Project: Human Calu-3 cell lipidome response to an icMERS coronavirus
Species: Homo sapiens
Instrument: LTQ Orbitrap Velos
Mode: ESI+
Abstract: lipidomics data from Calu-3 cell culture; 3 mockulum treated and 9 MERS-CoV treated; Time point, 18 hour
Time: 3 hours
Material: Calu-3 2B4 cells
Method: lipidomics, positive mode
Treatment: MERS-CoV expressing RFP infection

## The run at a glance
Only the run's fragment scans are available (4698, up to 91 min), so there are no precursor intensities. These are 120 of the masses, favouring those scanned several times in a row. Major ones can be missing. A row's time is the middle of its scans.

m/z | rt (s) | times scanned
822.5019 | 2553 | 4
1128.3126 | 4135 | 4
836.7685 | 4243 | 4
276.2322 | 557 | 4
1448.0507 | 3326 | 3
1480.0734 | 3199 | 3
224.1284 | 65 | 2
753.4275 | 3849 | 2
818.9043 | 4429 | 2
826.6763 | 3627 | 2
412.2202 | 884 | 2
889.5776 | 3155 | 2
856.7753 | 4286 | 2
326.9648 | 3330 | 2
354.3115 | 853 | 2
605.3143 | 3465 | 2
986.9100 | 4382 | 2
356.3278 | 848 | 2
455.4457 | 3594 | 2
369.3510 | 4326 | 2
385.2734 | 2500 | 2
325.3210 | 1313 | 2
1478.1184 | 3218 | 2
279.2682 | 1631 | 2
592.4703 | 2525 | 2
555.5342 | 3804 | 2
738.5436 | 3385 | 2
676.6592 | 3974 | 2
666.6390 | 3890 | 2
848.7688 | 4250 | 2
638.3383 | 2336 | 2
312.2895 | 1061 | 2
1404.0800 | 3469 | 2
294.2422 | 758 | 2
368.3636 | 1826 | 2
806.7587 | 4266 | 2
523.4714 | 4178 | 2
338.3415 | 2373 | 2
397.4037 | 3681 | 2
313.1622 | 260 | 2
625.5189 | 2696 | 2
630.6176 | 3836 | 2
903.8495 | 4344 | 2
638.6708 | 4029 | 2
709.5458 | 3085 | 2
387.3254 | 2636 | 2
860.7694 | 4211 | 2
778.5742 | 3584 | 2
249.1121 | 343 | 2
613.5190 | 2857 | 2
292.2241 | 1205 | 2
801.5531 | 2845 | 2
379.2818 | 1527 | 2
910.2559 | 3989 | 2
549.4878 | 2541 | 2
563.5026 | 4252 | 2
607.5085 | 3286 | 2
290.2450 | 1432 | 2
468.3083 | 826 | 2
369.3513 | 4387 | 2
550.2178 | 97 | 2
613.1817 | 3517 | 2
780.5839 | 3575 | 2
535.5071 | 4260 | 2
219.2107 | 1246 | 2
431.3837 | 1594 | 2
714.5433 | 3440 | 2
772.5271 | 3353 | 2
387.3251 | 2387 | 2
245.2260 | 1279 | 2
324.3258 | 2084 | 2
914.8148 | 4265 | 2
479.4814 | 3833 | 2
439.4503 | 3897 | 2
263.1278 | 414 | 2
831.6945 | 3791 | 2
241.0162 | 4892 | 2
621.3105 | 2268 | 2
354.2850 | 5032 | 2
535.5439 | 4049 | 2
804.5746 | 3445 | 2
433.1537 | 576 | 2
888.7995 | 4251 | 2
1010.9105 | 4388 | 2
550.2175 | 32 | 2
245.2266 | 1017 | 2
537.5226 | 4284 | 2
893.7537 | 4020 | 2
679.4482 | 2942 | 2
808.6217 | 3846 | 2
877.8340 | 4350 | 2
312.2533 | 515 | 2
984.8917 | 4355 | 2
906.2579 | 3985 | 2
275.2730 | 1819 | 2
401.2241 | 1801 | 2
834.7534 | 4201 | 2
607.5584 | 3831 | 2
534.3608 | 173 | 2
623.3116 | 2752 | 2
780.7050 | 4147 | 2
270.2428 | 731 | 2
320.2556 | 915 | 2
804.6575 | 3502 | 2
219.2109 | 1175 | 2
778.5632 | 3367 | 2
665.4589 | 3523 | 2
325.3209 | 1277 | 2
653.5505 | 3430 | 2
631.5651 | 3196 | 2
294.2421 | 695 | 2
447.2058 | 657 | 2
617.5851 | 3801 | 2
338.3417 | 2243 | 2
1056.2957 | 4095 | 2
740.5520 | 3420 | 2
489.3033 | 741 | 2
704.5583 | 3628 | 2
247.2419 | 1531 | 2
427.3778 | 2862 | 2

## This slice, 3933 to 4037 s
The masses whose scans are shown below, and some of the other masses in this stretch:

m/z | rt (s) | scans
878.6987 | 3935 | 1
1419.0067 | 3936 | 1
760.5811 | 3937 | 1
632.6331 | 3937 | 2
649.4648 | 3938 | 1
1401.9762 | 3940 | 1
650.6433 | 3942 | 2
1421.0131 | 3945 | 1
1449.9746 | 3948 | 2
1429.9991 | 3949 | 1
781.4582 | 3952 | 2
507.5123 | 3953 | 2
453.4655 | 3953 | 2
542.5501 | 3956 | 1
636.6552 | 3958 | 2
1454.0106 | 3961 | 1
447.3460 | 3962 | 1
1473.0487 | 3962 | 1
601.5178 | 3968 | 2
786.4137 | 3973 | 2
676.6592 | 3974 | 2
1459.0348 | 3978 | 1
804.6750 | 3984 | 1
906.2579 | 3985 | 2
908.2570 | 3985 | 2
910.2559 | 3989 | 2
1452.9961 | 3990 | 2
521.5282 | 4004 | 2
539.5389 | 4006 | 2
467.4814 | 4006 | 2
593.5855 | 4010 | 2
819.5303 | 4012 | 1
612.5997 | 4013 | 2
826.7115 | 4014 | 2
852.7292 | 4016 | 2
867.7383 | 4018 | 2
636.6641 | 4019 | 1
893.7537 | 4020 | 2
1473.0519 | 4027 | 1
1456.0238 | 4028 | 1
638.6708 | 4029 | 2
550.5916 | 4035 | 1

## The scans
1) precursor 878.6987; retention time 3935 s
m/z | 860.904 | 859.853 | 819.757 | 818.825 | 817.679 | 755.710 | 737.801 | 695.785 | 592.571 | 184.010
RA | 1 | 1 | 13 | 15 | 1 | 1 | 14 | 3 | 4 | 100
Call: Best ion formula, uncertain: C52H97NO7P+. A better scan would help confirm this. Some main peaks are unassigned, so the spectrum may be mixed.

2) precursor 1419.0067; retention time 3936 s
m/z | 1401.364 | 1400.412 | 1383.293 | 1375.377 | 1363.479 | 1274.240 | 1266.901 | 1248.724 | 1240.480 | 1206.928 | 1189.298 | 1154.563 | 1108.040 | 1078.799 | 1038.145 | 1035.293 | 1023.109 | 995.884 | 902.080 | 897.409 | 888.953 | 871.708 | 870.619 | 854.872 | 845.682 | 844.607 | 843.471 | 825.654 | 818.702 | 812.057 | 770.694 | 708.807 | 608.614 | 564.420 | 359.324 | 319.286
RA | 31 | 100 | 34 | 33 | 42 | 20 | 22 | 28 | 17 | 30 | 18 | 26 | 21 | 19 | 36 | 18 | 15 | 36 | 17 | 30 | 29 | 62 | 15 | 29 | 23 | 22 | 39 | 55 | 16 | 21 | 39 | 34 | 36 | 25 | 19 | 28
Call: Best ion formula, uncertain: C77H146NO17P2+. A better scan would help confirm this. Some main peaks are unassigned, so the spectrum may be mixed.

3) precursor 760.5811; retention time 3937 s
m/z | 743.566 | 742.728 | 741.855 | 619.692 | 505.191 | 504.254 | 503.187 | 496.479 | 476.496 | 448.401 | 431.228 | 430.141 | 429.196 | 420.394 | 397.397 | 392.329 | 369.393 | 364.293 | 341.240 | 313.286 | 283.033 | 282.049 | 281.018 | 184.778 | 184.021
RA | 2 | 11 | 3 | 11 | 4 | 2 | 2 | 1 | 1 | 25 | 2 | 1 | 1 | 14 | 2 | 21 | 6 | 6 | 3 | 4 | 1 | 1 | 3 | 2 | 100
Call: Best ion formula, uncertain: C42H83NO8P+. A better scan would help confirm this.

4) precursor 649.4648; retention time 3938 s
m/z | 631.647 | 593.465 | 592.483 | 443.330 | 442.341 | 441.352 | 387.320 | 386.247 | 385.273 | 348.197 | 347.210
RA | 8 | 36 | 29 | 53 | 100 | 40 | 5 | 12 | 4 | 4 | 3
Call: Best ion formula, uncertain: C42H64O3P+. What was isolated is the M+2 isotope of that ion.

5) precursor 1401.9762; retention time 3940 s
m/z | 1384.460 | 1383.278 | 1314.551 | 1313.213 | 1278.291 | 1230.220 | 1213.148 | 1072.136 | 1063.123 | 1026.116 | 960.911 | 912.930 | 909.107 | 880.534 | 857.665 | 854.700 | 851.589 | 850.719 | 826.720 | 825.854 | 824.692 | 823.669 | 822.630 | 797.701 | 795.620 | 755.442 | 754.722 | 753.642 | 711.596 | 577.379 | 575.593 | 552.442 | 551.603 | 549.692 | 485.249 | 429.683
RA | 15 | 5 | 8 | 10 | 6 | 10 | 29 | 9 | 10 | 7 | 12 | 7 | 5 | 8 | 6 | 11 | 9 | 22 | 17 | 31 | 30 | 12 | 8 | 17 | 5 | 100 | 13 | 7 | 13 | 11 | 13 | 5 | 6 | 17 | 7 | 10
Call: Best ion formula, uncertain: C77H143O17P2+. Another ion of the same compound would help confirm this. Some main peaks are unassigned, so the spectrum may be mixed.

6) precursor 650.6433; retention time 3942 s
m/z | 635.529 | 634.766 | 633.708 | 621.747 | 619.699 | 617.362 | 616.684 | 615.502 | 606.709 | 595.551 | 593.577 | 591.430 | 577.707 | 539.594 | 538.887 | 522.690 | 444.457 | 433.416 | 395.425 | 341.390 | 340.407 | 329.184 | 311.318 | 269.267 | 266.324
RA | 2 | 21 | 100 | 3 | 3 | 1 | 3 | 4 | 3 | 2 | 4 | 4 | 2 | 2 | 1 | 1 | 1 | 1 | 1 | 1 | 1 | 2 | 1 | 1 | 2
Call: Best ion formula, uncertain: C42H84NO3+. A better scan would help confirm this. Some main peaks are unassigned, so the spectrum may be mixed.

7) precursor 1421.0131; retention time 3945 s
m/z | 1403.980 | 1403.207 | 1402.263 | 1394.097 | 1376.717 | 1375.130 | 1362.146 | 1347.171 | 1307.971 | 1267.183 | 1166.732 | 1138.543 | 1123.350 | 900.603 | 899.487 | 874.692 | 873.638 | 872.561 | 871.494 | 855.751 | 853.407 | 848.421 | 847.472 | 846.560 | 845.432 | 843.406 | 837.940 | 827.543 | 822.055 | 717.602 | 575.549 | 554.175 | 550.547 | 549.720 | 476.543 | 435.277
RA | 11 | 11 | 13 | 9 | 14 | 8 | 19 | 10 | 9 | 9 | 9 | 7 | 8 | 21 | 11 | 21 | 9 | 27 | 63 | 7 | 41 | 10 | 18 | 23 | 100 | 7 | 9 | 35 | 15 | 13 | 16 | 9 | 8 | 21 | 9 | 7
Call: Best ion formula, uncertain: C77H146NO17P2+. What was isolated is the M+2 isotope of that ion.

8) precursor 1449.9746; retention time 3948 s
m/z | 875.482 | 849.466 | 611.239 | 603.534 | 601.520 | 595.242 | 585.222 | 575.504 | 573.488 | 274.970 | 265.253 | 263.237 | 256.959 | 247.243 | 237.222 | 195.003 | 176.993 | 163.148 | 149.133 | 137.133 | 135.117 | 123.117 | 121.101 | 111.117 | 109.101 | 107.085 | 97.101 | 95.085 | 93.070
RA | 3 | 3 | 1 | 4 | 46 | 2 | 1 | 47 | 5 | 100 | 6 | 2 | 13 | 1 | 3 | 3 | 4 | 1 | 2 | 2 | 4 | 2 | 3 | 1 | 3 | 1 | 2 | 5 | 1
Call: Best ion formula, uncertain: C79H144NaO17P2+. Estimated probability 0.64.
Peaks: m/z 95.085 C7H11+; m/z 176.993 C3H7NaO5P+; m/z 256.959 C3H8NaO8P2+; m/z 265.253 C18H33O+; m/z 274.970 C3H10NaO9P2+

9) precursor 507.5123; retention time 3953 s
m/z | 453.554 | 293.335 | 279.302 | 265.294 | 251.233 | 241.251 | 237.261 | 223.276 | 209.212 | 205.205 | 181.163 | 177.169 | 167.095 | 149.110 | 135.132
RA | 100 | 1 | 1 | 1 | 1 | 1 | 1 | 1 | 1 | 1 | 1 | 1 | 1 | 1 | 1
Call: Reads as inorganic or metal-containing ion. Estimated probability 0.80.

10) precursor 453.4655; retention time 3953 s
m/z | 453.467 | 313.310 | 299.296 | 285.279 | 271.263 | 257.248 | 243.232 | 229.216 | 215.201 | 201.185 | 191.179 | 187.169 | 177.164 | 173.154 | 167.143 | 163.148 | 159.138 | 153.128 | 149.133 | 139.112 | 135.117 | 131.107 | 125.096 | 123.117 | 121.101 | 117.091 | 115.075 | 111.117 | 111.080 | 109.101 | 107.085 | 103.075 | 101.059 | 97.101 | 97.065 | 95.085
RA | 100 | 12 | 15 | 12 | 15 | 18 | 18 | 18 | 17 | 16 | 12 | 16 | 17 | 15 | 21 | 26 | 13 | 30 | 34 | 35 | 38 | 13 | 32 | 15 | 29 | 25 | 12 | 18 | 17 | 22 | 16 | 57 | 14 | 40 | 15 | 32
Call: [M+H]+ of C30H60O2; a weak lead is methyl nonacosanoate, CCCCCCCCCCCCCCCCCCCCCCCCCCCCC(=O)OC or something close to it. Estimated probability 0.51. Class: Fatty Acyls.
Possible structures for C30H60O2 [M+H]+ (probability): methyl nonacosanoate, CCCCCCCCCCCCCCCCCCCCCCCCCCCCC(=O)OC, p=0.37; ethyl octacosanoate, CCCCCCCCCCCCCCCCCCCCCCCCCCCC(=O)OCC, p=0.06; Octyl docosanoate, CCCCCCCCCCCCCCCCCCCCCC(=O)OCCCCCCCC, p=0.04; none of these, p=0.53
Peaks: m/z 95.085 C7H11+; m/z 97.065 C6H9O+; m/z 97.101 C7H13+; m/z 101.059 C5H9O2+; m/z 103.075 C5H11O2+; m/z 107.085 C8H11+; m/z 109.101 C8H13+; m/z 111.080 C7H11O+; m/z 111.117 C8H15+; m/z 115.075 C6H11O2+; m/z 117.091 C6H13O2+; m/z 121.101 C9H13+; m/z 123.117 C9H15+; m/z 125.096 C8H13O+; m/z 131.107 C7H15O2+; m/z 135.117 C10H15+; m/z 139.112 C9H15O+; m/z 149.133 C11H17+; m/z 153.128 C10H17O+; m/z 159.138 C9H19O2+; m/z 163.148 C12H19+; m/z 167.143 C11H19O+; m/z 173.154 C10H21O2+; m/z 177.164 C13H21+; m/z 187.169 C11H23O2+; m/z 191.179 C14H23+; m/z 201.185 C12H25O2+; m/z 215.201 C13H27O2+; m/z 229.216 C14H29O2+; m/z 243.232 C15H31O2+; m/z 257.248 C16H33O2+; m/z 271.263 C17H35O2+; m/z 285.279 C18H37O2+; m/z 299.296 C19H39O2+; m/z 313.310 C20H41O2+; m/z 453.467 C30H61O2+ precursor

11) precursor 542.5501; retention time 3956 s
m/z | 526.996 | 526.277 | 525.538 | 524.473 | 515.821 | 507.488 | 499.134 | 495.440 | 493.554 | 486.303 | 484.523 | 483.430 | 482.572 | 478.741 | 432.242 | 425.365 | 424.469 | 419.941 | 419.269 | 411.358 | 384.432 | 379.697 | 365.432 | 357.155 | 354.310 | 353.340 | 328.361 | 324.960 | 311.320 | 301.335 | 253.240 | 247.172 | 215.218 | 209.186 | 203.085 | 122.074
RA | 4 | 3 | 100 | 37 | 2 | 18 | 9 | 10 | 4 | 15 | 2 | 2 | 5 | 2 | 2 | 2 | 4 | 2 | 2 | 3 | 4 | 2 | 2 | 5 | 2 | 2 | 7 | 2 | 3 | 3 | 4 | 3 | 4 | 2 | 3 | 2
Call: Best ion formula, uncertain: C34H72NO3+. A better scan would help confirm this. Some main peaks are unassigned, so the spectrum may be mixed.

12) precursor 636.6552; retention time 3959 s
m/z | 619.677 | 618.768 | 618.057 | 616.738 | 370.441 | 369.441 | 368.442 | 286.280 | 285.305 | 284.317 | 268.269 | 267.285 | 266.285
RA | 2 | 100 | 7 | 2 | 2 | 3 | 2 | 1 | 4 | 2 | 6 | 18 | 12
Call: Reads as inorganic or metal-containing ion. Estimated probability 0.80.

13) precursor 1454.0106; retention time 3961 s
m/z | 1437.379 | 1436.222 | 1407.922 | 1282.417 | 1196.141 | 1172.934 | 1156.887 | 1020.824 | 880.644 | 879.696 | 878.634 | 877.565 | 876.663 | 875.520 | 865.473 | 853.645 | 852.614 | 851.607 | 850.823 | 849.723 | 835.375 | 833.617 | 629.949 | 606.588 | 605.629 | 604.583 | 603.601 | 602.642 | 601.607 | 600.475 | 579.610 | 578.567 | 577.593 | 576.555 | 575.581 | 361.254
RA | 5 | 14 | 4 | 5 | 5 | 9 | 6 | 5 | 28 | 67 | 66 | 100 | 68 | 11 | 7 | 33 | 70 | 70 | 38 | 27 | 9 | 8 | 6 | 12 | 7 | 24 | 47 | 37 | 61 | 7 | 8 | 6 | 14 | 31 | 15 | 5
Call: Best ion formula, uncertain: C81H147O17P2+. Another ion of the same compound would help confirm this. Some main peaks are unassigned, so the spectrum may be mixed.

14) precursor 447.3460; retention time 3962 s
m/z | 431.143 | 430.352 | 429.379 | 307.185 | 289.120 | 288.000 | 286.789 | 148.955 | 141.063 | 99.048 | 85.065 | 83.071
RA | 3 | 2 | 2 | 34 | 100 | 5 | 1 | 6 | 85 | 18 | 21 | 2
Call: Best ion formula, uncertain: C28H47O4+. A better scan would help confirm this. Some main peaks are unassigned, so the spectrum may be mixed.

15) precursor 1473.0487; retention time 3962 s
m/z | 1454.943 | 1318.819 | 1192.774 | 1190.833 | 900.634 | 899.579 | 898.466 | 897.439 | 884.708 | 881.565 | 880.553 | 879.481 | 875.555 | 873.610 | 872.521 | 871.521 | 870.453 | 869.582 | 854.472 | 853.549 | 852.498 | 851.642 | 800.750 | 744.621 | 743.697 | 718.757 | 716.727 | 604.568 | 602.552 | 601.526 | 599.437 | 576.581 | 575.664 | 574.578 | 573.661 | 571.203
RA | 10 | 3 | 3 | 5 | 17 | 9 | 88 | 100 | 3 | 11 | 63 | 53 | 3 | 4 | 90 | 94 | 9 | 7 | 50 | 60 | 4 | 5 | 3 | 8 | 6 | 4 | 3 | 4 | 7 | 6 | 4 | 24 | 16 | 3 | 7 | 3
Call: Best ion formula, uncertain: C81H152NO17P2+. A better scan would help confirm this. Some main peaks are unassigned, so the spectrum may be mixed.

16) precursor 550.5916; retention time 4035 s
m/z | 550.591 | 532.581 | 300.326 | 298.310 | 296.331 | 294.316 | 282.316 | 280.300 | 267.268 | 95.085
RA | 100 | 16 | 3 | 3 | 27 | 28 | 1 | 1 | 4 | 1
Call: Ion formula C37H76NO+; adduct and structure open. Estimated probability 0.95.
Peaks: m/z 267.268 C18H35O+; m/z 282.316 C19H40N+; m/z 294.316 C20H40N+; m/z 296.331 C20H42N+; m/z 298.310 C19H40NO+; m/z 300.326 C19H42NO+; m/z 532.581 C37H74N+ (loss of H2O); m/z 550.591 C37H76NO+ precursor

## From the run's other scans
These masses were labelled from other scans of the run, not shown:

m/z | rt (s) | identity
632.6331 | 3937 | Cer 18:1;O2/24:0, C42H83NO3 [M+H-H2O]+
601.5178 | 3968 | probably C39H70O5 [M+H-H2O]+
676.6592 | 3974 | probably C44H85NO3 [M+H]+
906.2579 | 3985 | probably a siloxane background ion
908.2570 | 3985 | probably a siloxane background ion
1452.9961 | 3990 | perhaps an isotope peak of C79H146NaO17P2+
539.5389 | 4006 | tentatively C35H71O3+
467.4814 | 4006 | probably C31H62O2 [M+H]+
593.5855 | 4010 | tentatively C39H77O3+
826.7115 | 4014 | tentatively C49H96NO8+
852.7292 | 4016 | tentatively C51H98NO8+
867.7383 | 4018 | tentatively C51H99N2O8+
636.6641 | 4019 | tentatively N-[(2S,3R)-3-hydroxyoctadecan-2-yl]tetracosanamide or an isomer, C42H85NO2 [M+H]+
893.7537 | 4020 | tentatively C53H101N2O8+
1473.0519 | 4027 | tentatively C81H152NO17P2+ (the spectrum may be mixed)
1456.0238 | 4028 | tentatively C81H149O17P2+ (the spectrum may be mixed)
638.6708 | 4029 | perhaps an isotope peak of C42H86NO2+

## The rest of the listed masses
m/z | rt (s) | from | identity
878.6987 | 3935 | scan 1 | tentatively C52H97NO7P+ (the spectrum may be mixed)
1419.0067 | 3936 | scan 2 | tentatively C77H146NO17P2+ (the spectrum may be mixed)
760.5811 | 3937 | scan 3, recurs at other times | tentatively C42H83NO8P+ (perhaps background, or a peak's tail)
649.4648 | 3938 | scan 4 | perhaps an isotope peak of C42H64O3P+
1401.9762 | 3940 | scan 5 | tentatively C77H143O17P2+ (the spectrum may be mixed)
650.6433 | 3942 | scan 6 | tentatively C42H84NO3+ (the spectrum may be mixed)
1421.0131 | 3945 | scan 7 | perhaps an isotope peak of C77H146NO17P2+
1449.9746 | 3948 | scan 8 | tentatively C79H144NaO17P2+
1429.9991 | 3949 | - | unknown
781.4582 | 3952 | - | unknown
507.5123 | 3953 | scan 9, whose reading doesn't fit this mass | unknown
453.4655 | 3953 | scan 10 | tentatively methyl nonacosanoate or an isomer, C30H60O2 [M+H]+
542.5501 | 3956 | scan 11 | tentatively C34H72NO3+ (the spectrum may be mixed)
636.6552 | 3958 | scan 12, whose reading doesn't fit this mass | unknown
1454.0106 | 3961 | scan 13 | tentatively C81H147O17P2+ (the spectrum may be mixed)
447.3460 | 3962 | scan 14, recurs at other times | tentatively C28H47O4+ (the spectrum may be mixed) (perhaps background, or a peak's tail)
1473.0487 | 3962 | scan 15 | tentatively C81H152NO17P2+ (the spectrum may be mixed)
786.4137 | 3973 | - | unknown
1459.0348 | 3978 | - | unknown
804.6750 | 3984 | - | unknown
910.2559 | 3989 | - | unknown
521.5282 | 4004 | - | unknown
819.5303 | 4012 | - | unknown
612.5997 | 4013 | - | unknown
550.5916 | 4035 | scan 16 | C37H76NO+